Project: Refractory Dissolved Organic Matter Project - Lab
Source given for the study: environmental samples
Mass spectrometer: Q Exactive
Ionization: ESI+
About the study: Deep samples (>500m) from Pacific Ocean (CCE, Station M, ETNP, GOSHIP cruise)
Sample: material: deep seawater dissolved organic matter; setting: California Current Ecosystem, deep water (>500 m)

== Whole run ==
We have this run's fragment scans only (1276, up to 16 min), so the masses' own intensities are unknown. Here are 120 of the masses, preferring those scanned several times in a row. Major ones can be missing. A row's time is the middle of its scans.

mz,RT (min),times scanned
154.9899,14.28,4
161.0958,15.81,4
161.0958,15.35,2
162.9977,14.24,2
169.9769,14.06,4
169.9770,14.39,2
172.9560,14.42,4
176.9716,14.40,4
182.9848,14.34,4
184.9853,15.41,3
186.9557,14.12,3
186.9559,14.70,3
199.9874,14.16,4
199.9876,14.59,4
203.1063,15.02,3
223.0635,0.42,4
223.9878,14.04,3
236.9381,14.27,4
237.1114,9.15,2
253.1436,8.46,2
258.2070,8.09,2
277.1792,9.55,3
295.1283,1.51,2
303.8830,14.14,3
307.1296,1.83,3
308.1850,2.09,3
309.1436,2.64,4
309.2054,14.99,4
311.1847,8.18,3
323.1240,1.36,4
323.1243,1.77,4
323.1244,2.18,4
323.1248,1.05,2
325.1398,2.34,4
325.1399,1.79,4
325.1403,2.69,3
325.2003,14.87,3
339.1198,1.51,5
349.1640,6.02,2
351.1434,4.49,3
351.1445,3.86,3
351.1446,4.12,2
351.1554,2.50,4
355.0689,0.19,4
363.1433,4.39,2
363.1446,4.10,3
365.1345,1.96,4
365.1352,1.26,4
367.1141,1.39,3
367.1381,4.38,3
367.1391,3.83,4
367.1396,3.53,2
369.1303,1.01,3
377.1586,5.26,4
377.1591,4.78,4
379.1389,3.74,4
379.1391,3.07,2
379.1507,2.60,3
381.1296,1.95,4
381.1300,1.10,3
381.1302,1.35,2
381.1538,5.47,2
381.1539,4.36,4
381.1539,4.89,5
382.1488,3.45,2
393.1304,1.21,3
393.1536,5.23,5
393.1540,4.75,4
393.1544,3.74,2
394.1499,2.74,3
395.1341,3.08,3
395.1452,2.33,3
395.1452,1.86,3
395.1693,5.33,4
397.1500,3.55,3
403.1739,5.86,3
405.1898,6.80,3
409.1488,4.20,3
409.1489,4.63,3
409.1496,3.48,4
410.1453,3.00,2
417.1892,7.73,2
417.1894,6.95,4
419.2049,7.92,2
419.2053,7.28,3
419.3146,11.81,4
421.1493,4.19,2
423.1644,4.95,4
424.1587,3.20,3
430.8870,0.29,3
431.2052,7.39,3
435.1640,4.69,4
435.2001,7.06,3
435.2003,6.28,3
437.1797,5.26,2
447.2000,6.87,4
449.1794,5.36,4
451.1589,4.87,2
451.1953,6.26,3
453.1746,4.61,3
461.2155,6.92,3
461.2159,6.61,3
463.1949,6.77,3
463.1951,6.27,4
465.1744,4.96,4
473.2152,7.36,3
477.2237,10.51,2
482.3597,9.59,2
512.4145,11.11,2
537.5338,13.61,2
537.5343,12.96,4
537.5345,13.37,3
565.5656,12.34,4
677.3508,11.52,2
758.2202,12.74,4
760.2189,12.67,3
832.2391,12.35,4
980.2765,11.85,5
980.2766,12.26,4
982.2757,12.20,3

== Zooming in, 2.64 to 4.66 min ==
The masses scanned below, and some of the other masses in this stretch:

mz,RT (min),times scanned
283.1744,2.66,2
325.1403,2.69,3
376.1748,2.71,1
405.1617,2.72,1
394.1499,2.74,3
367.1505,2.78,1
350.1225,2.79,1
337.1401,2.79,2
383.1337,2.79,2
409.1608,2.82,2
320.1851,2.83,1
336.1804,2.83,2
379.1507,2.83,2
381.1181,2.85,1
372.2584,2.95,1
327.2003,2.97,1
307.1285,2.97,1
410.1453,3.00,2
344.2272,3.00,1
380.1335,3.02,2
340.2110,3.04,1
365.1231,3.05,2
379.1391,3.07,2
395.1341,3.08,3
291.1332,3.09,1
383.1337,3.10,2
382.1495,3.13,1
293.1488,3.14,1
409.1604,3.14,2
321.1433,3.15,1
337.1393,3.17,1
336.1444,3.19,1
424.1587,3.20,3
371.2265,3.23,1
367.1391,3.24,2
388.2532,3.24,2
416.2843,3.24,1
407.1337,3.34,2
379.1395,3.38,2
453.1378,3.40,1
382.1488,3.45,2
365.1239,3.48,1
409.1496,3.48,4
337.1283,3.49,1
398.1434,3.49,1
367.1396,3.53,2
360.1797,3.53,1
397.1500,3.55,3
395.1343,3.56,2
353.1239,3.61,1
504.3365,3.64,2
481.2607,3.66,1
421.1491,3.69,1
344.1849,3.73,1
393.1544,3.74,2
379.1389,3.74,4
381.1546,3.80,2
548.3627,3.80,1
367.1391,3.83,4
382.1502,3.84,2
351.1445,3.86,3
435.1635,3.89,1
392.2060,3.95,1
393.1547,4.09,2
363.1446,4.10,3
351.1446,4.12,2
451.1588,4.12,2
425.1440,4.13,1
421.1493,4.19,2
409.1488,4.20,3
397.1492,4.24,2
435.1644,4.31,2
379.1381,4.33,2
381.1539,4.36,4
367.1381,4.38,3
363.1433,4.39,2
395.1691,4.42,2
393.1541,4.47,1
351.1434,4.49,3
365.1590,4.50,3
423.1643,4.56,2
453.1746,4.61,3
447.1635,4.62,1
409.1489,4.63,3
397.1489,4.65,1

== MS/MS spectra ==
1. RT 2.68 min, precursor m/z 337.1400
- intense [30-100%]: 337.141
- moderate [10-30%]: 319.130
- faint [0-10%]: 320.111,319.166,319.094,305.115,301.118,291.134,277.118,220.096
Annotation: Best ion formula, uncertain: C16H26KO5+. Another ion of the same compound would help confirm this. Estimated probability 0.51.
Fragment ions: 337.141 C16H26KO5+ precursor; 319.130 C16H24KO4+ (loss of H2O); 305.115 C15H22KO4+ (loss of CH4O); 291.134 C15H24KO3+ (loss of CH2O2); 277.118 C14H22KO3+ (loss of C2H4O2)

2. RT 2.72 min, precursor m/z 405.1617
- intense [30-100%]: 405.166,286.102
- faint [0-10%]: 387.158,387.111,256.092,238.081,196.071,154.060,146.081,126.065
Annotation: Formula candidates: C15H25N4O9+ 0.14. Small ions: 154.060 C6H8N3O2+.

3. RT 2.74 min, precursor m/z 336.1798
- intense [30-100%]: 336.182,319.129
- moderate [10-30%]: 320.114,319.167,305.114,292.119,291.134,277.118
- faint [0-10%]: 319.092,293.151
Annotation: Not annotated.

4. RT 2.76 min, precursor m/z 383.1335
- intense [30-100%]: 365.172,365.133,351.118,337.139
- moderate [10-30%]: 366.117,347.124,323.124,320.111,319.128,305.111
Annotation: Reads as metal adduct ion. Estimated probability 0.51.

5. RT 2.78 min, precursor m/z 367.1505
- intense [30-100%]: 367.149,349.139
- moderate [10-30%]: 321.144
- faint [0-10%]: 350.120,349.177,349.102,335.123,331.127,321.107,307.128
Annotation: Neutral losses: H2O to 349.139, CH4O to 335.123, CH2O2 to 321.144, C2H4O2 to 307.128.

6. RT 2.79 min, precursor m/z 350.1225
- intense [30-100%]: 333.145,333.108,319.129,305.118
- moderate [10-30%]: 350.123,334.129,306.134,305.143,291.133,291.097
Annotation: Reads as metal adduct ion. Estimated probability 0.58.

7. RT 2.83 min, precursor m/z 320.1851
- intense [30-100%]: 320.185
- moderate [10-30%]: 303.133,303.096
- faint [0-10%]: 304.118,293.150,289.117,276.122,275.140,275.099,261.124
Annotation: Probably not a sample metabolite as such: calcium adduct ion, CaC12H30N3O4+. Estimated probability 0.60.

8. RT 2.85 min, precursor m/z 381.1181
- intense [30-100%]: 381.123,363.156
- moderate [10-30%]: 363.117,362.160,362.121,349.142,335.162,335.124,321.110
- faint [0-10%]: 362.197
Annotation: Reads as metal adduct ion. Estimated probability 0.52.

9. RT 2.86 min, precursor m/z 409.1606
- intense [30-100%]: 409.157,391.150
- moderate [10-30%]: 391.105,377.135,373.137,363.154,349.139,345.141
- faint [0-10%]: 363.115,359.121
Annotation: Formula candidates: C20H29N2O3S2+ 0.47. Neutral losses: H2O to 391.150, CH4O to 377.135, CH2O2 to 363.154, C2H4O2 to 349.139.

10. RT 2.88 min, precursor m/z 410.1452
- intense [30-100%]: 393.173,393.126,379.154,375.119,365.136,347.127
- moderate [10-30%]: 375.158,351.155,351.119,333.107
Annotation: Unknown.

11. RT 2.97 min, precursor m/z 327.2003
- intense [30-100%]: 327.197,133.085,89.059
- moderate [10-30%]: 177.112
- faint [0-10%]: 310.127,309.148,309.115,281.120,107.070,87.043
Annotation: Likely heptaethylene glycol, OCCOCCOCCOCCOCCOCCOCCO (C14H30O8, [M+H]+). Estimated probability 0.85.
Fragment ions: 327.197 C14H31O8+ precursor; 177.112 C8H17O4+ (*CCOCCOCCOCCO); 133.085 C6H13O3+ (*CCOCCOCCO); 107.070 C4H11O3+ (*OCCOCCO); 89.059 C4H9O2+ (*CCOCCO)
Structure candidates for C14H30O8 [M+H]+, most likely first: 85% heptaethylene glycol, OCCOCCOCCOCCOCCOCCOCCO; 15% something else

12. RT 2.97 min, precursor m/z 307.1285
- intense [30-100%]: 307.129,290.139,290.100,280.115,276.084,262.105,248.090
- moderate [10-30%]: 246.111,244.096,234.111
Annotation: Unknown.

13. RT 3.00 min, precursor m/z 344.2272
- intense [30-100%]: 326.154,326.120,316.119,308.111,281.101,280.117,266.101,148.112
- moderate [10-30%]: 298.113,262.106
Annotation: Comes out with scan 11, and together they fit one molecule, C14H30O8, as [M+H]+ there and [M+NH4]+ here. That would make the ion C14H34NO8+.

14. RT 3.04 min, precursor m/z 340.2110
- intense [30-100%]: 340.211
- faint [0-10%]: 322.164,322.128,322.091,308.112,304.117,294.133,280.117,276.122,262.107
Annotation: Probably not a sample metabolite as such: calcium adduct ion, CaC12H34N3O5+. Estimated probability 0.52.

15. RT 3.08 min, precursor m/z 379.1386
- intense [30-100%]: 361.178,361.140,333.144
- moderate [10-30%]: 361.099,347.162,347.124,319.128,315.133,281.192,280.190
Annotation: Unknown.

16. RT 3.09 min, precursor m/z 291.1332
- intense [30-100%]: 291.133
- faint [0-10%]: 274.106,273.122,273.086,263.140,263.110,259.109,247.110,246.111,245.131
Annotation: Composition C15H19N2O4+; not identified further.

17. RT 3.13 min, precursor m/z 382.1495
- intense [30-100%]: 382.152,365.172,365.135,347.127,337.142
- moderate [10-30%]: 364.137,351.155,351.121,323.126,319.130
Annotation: Reads as metal adduct ion. A better scan would help confirm this. Estimated probability 0.71.

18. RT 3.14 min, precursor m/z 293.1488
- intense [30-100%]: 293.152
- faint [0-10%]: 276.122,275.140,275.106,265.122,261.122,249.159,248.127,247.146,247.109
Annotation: Neutral losses: NH3 to 276.122, CH4O to 261.122, CO2 to 249.159, CH3NO to 248.127.

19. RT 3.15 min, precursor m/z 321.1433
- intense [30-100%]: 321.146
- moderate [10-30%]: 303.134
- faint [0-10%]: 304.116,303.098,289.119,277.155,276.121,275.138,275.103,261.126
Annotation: Neutral losses: NH3 to 304.116, CH3NO to 276.121, CH2O2 to 275.138.

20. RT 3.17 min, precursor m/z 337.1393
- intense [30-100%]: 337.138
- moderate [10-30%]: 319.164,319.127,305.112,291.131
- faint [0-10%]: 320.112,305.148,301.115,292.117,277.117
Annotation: Best ion formula, uncertain: C16H21N2O6+. Estimated probability 0.81.
Fragment ions: 337.138 C16H21N2O6+ precursor; 320.112 C16H18NO6+ (loss of NH3); 319.127 C16H19N2O5+ (loss of H2O); 305.112 C15H17N2O5+ (loss of CH4O); 292.117 C15H18NO5+ (loss of CH3NO); 277.117 C14H17N2O4+ (loss of C2H4O2)

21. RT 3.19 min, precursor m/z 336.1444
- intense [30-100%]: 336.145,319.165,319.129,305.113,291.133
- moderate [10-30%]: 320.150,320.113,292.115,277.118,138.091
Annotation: Reads as metal adduct ion. Estimated probability 0.50.

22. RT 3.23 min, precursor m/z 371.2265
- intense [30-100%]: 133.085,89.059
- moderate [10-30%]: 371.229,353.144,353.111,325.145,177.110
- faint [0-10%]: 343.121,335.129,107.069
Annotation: Best ion formula, uncertain: C16H35O9+. Estimated probability 0.83.
Fragment ions: 371.229 C16H35O9+ precursor; 133.085 C6H13O3+; 107.069 C4H11O3+; 89.059 C4H9O2+

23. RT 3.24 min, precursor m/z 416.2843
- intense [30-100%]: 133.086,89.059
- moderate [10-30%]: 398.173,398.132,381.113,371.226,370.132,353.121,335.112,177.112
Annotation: Best ion formula, uncertain: C18H42NO9+. Estimated probability 0.70.
Fragment ions: 371.226 C16H35O9+ (loss of C2H7N); 177.112 C8H17O4+; 133.086 C6H13O3+; 89.059 C4H9O2+

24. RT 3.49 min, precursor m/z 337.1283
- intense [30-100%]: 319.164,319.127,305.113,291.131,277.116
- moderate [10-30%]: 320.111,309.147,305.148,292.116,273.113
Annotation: Reads as metal adduct ion. Estimated probability 0.63.

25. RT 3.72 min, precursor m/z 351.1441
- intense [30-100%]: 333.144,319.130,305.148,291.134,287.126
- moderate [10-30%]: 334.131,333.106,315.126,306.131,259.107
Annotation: Best ion formula, uncertain: C18H23O7+. A better scan would help confirm this.

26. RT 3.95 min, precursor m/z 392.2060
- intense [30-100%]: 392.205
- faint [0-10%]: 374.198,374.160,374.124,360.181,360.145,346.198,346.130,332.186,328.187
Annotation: Best ion formula, uncertain: C21H30NO6+.

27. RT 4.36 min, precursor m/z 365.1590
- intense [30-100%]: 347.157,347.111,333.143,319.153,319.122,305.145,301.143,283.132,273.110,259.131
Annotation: Composition C19H25O7+; not identified further. A better scan would help confirm this.

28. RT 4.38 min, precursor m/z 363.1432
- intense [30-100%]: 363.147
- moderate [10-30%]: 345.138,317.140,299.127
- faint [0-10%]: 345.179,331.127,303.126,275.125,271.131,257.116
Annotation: Neutral losses: CH2O2 + H2O to 299.127.

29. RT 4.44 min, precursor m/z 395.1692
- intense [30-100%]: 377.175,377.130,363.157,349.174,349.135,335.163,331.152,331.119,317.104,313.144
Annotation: Composition C20H27O8+; not identified further. A better scan would help confirm this.

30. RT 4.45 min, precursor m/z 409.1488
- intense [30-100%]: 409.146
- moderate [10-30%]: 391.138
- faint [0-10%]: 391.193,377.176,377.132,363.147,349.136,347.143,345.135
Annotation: Best ion formula, uncertain: C20H25O9+.

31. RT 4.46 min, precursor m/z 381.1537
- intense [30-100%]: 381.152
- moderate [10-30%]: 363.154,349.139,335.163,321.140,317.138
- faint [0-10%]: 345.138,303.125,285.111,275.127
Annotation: Composition C19H25O8+; not identified further. A better scan would help confirm this.

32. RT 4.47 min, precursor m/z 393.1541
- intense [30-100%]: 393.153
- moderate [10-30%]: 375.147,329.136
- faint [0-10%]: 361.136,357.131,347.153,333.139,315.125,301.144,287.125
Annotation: Best ion formula, uncertain: C20H25O8+.

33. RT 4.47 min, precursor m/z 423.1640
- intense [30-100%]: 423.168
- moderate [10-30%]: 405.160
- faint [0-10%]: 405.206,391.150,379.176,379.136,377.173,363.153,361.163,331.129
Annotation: Unknown.

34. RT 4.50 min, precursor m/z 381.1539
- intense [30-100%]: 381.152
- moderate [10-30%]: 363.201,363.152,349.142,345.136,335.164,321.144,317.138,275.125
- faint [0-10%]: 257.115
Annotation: Composition C19H25O8+; not identified further. A better scan would help confirm this.

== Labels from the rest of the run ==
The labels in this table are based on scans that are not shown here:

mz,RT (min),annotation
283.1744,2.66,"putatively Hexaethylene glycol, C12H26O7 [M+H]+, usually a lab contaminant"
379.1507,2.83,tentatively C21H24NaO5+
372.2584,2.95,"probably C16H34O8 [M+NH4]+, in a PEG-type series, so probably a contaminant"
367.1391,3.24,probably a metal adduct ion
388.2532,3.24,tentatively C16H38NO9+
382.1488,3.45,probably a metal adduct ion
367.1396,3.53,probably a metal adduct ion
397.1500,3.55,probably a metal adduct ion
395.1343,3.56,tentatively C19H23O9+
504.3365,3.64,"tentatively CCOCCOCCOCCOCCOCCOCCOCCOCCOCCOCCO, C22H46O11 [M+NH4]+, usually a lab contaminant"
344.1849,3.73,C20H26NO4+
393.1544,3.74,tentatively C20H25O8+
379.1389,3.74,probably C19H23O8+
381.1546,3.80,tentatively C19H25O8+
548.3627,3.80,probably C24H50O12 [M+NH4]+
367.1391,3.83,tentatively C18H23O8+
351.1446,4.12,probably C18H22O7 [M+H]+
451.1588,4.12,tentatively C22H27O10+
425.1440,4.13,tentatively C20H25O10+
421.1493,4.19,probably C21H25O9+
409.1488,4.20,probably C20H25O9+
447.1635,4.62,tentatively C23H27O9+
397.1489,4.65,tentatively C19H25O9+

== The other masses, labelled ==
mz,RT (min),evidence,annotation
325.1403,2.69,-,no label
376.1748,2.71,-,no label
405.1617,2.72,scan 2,no label
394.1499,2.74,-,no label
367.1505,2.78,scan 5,no label
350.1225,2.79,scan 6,probably a metal adduct ion
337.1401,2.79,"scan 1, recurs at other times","tentatively C16H26KO5+ (perhaps background, or a peak's tail)"
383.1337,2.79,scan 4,probably a metal adduct ion
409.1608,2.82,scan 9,no label
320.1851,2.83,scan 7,probably a calcium adduct ion
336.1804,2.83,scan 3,no label
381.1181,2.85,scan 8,probably a metal adduct ion
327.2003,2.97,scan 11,"likely heptaethylene glycol, C14H30O8 [M+H]+, usually a lab contaminant"
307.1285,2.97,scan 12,no label
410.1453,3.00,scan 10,no label
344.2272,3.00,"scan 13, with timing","probably [M+NH4]+ of the molecule that gives 327.2003 (likely heptaethylene glycol), usually a lab contaminant"
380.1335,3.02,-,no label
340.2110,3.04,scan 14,probably a calcium adduct ion
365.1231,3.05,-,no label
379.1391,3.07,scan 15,no label
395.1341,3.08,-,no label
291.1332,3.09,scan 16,probably C15H19N2O4+
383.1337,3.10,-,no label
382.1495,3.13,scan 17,probably a metal adduct ion
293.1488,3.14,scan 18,no label
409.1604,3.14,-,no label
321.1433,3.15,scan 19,no label
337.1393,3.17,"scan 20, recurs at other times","tentatively C16H21N2O6+ (perhaps background, or a peak's tail)"
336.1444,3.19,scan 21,probably a metal adduct ion
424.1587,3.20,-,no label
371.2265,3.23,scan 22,"tentatively C16H35O9+, in a PEG-type series, so probably a contaminant"
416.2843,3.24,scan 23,"tentatively C18H42NO9+, in a PEG-type series, so probably a contaminant"
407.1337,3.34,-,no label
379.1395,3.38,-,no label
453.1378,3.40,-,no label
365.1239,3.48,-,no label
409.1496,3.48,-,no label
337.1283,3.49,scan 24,probably a metal adduct ion
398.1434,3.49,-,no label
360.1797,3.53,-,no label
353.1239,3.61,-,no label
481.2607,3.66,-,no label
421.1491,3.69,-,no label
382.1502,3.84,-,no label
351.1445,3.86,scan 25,tentatively C18H23O7+
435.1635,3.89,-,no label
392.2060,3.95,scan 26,tentatively C21H30NO6+
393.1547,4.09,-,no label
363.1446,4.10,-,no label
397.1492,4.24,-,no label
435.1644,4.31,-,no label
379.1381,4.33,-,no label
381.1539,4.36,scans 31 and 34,probably C19H25O8+
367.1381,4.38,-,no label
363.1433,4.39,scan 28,no label
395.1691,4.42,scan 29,probably C20H27O8+
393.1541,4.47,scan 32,tentatively C20H25O8+
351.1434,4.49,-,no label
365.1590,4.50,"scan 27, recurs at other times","probably C19H25O7+ (perhaps background, or a peak's tail)"
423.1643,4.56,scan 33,no label
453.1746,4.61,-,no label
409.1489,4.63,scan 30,tentatively C20H25O9+

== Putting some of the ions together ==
- At 2.97 min, 2 masses probably come from one molecule, likely heptaethylene glycol (C14H30O8), usually a lab contaminant: 327.2003 [M+H]+ and 344.2272 [M+NH4]+.